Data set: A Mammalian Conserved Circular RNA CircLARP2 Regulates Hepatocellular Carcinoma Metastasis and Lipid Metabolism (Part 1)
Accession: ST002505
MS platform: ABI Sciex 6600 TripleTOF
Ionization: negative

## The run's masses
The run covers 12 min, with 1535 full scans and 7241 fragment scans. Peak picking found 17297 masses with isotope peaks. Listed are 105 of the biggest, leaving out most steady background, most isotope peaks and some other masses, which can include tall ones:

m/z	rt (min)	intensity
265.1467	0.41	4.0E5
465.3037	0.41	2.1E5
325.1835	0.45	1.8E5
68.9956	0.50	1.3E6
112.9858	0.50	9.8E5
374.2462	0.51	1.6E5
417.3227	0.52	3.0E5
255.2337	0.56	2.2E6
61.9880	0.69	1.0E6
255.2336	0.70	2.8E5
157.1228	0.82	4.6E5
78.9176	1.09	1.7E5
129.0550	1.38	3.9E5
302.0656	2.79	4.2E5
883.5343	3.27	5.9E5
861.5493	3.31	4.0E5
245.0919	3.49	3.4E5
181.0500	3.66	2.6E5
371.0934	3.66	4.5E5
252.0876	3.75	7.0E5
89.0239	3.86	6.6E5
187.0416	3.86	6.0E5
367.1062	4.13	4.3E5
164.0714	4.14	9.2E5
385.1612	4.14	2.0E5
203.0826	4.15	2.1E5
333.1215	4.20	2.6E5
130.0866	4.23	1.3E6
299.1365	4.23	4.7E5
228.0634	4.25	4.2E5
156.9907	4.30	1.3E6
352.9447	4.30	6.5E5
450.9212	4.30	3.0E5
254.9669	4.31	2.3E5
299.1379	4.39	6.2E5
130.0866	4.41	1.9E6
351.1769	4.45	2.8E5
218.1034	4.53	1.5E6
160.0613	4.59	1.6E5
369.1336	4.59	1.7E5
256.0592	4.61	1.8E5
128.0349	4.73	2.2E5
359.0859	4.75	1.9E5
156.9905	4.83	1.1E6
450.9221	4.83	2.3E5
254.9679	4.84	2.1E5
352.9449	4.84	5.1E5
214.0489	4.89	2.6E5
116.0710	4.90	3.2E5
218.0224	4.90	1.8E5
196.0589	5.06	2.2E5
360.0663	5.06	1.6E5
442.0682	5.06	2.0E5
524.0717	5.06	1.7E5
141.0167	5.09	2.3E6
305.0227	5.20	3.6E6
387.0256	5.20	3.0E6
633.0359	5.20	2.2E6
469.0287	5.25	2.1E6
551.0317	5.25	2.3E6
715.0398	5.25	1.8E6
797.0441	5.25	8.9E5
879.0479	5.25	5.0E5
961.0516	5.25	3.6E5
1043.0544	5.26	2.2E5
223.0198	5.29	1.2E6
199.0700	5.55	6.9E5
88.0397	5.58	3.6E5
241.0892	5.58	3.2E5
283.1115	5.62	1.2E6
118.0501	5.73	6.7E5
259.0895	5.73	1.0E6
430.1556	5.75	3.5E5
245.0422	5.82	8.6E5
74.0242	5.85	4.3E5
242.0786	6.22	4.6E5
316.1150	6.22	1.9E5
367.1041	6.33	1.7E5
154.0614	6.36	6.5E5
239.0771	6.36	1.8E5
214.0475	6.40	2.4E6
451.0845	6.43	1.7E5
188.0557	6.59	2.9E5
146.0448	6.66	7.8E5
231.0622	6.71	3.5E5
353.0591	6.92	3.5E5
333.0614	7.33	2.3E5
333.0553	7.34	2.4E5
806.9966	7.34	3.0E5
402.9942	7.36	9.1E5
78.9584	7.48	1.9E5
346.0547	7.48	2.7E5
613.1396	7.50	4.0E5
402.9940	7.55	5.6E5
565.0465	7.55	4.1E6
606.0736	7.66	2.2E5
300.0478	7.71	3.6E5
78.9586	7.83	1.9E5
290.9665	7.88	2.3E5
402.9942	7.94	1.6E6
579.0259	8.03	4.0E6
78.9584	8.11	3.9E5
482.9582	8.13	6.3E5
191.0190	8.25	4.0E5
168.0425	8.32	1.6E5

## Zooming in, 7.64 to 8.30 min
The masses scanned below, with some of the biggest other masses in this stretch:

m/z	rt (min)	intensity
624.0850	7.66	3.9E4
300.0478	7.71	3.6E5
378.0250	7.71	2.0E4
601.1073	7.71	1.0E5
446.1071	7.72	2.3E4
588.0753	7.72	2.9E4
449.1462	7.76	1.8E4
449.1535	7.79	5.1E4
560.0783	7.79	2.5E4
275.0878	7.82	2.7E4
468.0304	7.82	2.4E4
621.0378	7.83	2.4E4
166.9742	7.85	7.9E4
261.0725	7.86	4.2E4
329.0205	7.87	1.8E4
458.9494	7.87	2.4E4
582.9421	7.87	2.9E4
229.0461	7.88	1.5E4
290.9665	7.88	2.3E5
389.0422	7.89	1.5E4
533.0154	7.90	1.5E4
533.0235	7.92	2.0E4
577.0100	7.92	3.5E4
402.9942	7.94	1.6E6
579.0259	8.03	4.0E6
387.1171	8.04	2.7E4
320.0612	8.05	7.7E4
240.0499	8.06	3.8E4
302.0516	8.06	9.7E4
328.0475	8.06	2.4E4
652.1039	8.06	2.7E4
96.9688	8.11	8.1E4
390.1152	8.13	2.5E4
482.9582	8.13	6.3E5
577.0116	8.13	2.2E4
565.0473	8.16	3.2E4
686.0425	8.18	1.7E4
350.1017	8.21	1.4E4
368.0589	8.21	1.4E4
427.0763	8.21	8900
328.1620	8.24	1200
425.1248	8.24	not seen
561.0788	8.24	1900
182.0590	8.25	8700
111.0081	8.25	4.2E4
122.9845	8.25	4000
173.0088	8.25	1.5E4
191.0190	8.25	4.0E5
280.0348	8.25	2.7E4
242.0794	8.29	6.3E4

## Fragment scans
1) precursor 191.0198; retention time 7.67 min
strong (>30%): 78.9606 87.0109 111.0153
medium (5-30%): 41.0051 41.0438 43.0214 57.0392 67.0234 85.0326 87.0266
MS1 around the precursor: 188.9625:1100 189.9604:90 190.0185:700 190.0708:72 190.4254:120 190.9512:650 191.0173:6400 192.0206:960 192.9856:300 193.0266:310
Likely formula C6H8O7 ([M-H]-, ion C6H7O7-). Much of the strong signal is not assigned to this ion.

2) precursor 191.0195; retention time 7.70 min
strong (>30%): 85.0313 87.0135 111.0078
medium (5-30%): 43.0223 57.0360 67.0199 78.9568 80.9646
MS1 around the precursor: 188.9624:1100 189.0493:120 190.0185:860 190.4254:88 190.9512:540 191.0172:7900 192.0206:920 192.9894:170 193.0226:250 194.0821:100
Composition C6H7O7-; not identified further. This scan alone may not settle the call.

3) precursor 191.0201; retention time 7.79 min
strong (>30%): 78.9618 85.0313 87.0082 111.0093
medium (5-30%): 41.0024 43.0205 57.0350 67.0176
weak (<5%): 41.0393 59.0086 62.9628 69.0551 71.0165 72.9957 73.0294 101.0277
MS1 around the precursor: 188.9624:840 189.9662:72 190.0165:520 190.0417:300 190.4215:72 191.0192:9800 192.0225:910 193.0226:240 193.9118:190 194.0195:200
[M-H]- of Citric acid (C6H8O7); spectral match. O=C(O)CC(O)(CC(=O)O)C(=O)O Regioisomers cannot be ruled out by MS2.
Fragment ions: 41.0024 C2HO-; 57.0350 C3H5O-; 67.0176 C4H3O-; 87.0082 C3H3O3-; 111.0093 C5H3O3-

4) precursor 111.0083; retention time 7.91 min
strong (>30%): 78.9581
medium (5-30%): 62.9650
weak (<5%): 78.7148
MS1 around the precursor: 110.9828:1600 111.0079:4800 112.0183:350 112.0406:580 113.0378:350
Appears at about the same time as scan 3, whose fragments include this mass, so it may be a piece formed before the scan. Without that clue: Likely formula C5H4O3 ([M-H]-, ion C5H3O3-). Much of the strong signal is not assigned to this ion.

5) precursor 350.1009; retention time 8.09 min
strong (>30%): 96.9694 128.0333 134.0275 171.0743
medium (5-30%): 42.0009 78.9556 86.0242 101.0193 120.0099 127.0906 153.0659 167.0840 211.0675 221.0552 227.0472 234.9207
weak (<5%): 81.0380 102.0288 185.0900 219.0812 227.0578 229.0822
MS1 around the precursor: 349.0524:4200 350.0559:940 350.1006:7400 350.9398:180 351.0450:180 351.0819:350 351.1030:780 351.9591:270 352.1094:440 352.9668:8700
Best ion formula, uncertain: C12H20N3O7S-.

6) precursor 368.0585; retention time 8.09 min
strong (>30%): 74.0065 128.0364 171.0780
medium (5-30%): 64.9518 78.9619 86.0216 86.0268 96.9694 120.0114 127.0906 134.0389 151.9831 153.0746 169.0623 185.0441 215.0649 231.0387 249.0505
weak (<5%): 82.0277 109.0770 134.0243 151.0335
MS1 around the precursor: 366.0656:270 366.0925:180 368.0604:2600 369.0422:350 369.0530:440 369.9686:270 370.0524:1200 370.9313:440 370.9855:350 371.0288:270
Composition C11H18N3O7S2-; not identified further.

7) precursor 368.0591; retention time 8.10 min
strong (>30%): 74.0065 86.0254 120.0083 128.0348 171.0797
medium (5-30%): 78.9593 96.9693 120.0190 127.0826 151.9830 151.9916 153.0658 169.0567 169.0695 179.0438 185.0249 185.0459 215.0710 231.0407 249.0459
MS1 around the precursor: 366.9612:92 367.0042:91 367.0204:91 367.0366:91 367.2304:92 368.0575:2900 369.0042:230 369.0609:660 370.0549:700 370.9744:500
Composition C11H18N3O7S2-; not identified further. Likely class: Carboxylic acids and derivatives.
Fragment ions: 74.0065 C2H4NS-; 86.0254 C3H4NO2-; 128.0348 C5H6NO3-; 151.9830 C2H2NO7-; 153.0658 C7H9N2O2-; 169.0695 C9H13OS-; 215.0710 C5H15N2O5S-

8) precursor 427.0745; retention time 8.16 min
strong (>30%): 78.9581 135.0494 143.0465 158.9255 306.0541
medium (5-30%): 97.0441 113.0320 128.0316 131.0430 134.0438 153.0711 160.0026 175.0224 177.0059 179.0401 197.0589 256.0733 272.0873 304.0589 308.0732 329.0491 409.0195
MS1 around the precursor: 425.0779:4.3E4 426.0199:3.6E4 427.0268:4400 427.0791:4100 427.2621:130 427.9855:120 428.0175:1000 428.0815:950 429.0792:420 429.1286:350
Best ion formula, uncertain: C18H21O8P2-.
Fragment ions: 78.9581 O3P-; 143.0465 C3H12O4P-; 153.0711 C12H9-; 329.0491 C17H15O3P2-
Candidates for C18H22O8P2 [M-H]-, with the chance of each: Fosfestrol, CCC(=C(CC)c1ccc(OP(=O)(O)O)cc1)c1ccc(OP(=O)(O)O)cc1: 0.47; something else: 0.53

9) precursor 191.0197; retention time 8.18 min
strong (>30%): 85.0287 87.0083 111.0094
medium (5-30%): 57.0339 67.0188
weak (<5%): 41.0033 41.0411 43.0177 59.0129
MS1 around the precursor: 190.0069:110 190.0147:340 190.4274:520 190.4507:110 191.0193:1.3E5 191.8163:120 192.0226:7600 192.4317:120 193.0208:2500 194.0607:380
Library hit: Citric acid; C6H8O7; [M-H]-; O=C(O)CC(O)(CC(=O)O)C(=O)O. Stereochemistry is not determined.
Fragment ions: 41.0033 C2HO-; 57.0339 C3H5O-; 67.0188 C4H3O-; 85.0287 C4H5O2-; 87.0083 C3H3O3-; 111.0094 C5H3O3-

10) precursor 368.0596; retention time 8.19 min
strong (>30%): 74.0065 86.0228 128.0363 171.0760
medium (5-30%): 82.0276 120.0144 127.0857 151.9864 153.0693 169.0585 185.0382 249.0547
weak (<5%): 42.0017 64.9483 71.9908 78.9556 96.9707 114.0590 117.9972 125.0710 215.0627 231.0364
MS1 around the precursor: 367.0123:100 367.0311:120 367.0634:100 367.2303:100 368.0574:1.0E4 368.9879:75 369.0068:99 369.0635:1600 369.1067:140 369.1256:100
[M-H]- of C11H19N3O7S2; best candidate, uncertain: NC(CCC(=O)NC(CSSCC(N)C(=O)O)C(=O)O)C(=O)O.
Fragment ions: 71.9908 C2H2NS-; 74.0065 C2H4NS-; 117.9972 C3H4NO2S-; 125.0710 C6H9N2O-; 128.0363 C5H6NO3-; 153.0693 C4H13N2O2S-; 171.0760 C7H11N2O3-; 185.0382 C7H9N2O2S-; 231.0364 C6H15O5S2-; 249.0547 C8H13N2O5S-
Candidates for C11H19N3O7S2 [M-H]-, with the chance of each: NC(CCC(=O)NC(CSSCC(N)C(=O)O)C(=O)O)C(=O)O: 0.64; gamma-glutamylcystine, NC(CCC(=O)C(SSCC(N)C(=O)O)C(N)C(=O)O)C(=O)O: 0.05; something else: 0.31

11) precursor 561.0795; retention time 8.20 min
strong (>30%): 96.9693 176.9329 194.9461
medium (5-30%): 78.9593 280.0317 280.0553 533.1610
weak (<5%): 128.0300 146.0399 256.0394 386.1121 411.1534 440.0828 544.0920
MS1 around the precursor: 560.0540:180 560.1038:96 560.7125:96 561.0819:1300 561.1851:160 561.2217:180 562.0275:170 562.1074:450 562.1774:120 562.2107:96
Reads as inorganic or metal-containing ion.

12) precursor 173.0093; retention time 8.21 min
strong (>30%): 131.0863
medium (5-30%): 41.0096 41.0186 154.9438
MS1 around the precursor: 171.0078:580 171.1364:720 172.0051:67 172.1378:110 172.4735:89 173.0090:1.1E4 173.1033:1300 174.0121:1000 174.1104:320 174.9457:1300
Composition C6H5O6-; not identified further. Another ion of the same compound would help confirm this. Much of the strong signal is not assigned to this ion.

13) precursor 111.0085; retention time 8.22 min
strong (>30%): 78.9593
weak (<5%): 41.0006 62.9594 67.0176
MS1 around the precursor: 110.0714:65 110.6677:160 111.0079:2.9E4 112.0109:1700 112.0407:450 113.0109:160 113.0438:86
This mass peaks at the same time as that of scan 3, which has this ion among its fragments, so it may be a piece broken off in the ion source. Going by this scan only: Likely formula C5H4O3 ([M-H]-, ion C5H3O3-). Much of the strong signal is not assigned to this ion.

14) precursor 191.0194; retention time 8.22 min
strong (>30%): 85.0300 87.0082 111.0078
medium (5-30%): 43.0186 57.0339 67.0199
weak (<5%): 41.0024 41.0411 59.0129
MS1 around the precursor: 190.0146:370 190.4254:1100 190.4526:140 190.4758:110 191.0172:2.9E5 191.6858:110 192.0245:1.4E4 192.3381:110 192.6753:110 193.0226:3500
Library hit: Citric acid; C6H8O7; [M-H]-; O=C(O)CC(O)(CC(=O)O)C(=O)O. Stereochemistry is not determined.
Fragment ions: 41.0024 C2HO-; 57.0339 C3H5O-; 67.0199 C4H3O-; 85.0300 C4H5O2-; 87.0082 C3H3O3-; 111.0078 C5H3O3-

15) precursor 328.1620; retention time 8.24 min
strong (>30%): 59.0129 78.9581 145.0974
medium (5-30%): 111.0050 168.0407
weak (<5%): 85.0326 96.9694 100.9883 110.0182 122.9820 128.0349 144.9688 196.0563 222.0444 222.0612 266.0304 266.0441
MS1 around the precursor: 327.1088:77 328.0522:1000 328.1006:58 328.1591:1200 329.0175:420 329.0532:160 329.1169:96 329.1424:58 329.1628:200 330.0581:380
Fragments with one fitting formula: 145.0974 C6H13N2O2-, 59.0129 C2H3O2-.

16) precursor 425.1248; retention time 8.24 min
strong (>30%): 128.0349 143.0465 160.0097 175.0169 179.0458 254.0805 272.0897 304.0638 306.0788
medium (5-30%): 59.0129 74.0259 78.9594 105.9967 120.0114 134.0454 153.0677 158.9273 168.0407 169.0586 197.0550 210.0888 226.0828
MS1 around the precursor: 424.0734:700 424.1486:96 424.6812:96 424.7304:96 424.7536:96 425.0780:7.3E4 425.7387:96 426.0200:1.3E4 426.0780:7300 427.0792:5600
Fragments with one fitting formula: 128.0349 C5H6NO3-, 74.0259 C2H4NO2-, 59.0129 C2H3O2-. Commonly read as 74.0259 (glycinate), though other structures fit.

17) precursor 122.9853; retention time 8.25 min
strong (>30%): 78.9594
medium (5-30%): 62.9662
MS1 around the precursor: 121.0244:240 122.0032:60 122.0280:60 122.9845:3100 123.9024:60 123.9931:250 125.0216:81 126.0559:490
Composition C2H4O4P-; not identified further.
Fragment ions: 78.9594 O3P-

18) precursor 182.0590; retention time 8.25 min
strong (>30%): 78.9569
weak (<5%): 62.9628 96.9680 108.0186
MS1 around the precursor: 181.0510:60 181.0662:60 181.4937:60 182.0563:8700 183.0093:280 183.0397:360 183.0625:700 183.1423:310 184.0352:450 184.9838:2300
Composition C5H13NO4P-; not identified further. Another ion of the same compound would help confirm this. Much of the strong signal is not assigned to this ion.

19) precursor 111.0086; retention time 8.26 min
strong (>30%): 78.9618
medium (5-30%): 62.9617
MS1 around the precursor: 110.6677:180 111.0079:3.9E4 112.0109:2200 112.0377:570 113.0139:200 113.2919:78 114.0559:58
This mass peaks at the same time as that of scan 3, whose fragments include this mass, so it may be a piece broken off in the ion source. Without that clue: Likely formula C5H4O3 ([M-H]-, ion C5H3O3-). Much of the strong signal is not assigned to this ion.

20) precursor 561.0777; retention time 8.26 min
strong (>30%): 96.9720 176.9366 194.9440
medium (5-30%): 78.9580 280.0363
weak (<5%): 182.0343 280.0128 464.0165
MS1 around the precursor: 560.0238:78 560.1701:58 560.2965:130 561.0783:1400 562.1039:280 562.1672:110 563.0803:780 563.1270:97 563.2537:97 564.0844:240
Reads as inorganic or metal-containing ion.

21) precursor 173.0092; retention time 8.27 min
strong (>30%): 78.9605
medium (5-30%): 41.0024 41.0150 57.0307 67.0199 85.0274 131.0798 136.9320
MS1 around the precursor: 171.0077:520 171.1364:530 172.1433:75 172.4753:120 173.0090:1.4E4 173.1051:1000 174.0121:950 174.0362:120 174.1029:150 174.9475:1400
Composition C6H5O6-; not identified further. Another ion of the same compound would help confirm this. Much of the strong signal is not assigned to this ion.

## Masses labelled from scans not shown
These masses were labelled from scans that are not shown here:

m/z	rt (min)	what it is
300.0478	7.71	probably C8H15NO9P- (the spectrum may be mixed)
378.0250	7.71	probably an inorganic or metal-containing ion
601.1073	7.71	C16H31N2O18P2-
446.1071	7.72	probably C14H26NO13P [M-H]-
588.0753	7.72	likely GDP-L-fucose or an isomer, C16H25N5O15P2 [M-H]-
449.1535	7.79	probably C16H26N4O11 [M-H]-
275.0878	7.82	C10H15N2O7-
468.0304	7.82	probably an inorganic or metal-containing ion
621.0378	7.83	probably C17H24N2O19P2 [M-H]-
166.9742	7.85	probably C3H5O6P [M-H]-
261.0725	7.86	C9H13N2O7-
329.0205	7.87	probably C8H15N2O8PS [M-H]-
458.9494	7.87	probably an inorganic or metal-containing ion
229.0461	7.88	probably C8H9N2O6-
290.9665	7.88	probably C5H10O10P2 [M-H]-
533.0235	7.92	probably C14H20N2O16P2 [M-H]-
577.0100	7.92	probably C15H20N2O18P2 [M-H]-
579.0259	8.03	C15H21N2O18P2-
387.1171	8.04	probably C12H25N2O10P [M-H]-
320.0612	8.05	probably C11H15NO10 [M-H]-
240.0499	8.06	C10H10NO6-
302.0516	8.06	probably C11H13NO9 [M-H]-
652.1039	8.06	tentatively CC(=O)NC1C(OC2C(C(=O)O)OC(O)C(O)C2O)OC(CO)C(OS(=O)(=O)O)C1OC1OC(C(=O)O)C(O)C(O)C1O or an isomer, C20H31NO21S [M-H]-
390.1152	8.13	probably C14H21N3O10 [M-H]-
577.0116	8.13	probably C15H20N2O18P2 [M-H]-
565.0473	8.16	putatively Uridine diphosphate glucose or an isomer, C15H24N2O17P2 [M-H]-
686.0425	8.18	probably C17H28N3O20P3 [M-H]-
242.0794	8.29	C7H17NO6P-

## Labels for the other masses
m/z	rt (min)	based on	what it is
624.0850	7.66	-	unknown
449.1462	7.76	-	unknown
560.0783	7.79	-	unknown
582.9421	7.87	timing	probably [2M-H]- of the molecule that gives 290.9665 (C5H10O10P2)
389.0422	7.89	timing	probably [M+CH3COO]- of the molecule that gives 329.0205 (C8H15N2O8PS)
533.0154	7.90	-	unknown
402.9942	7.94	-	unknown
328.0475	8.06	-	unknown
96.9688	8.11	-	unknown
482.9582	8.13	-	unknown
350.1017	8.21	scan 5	tentatively C12H20N3O7S-
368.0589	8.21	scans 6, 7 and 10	tentatively NC(CCC(=O)NC(CSSCC(N)C(=O)O)C(=O)O)C(=O)O, C11H19N3O7S2 [M-H]-
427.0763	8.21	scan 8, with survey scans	probably an isotope peak of 425.0794, and not the ion that its scan alone suggests
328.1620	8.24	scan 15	unknown
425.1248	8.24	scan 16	unknown
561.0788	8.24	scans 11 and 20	probably an inorganic or metal-containing ion
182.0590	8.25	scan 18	probably C5H13NO4P- (the spectrum may be mixed)
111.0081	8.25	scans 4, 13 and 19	probably C5H4O3 [M-H]- (the spectrum may be mixed)
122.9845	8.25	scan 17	C2H4O4P-
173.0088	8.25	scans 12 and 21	probably C6H5O6- (the spectrum may be mixed)
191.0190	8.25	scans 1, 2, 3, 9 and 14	putatively Citric acid, C6H8O7 [M-H]-
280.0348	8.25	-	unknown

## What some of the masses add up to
- At 7.87 min, 2 masses probably come from one molecule, C8H15N2O8PS: 329.0205 [M-H]- and 389.0422 [M+CH3COO]-.
- At 7.88 min, 2 masses probably come from one molecule, C5H10O10P2: 290.9665 [M-H]- and 582.9421 [2M-H]-.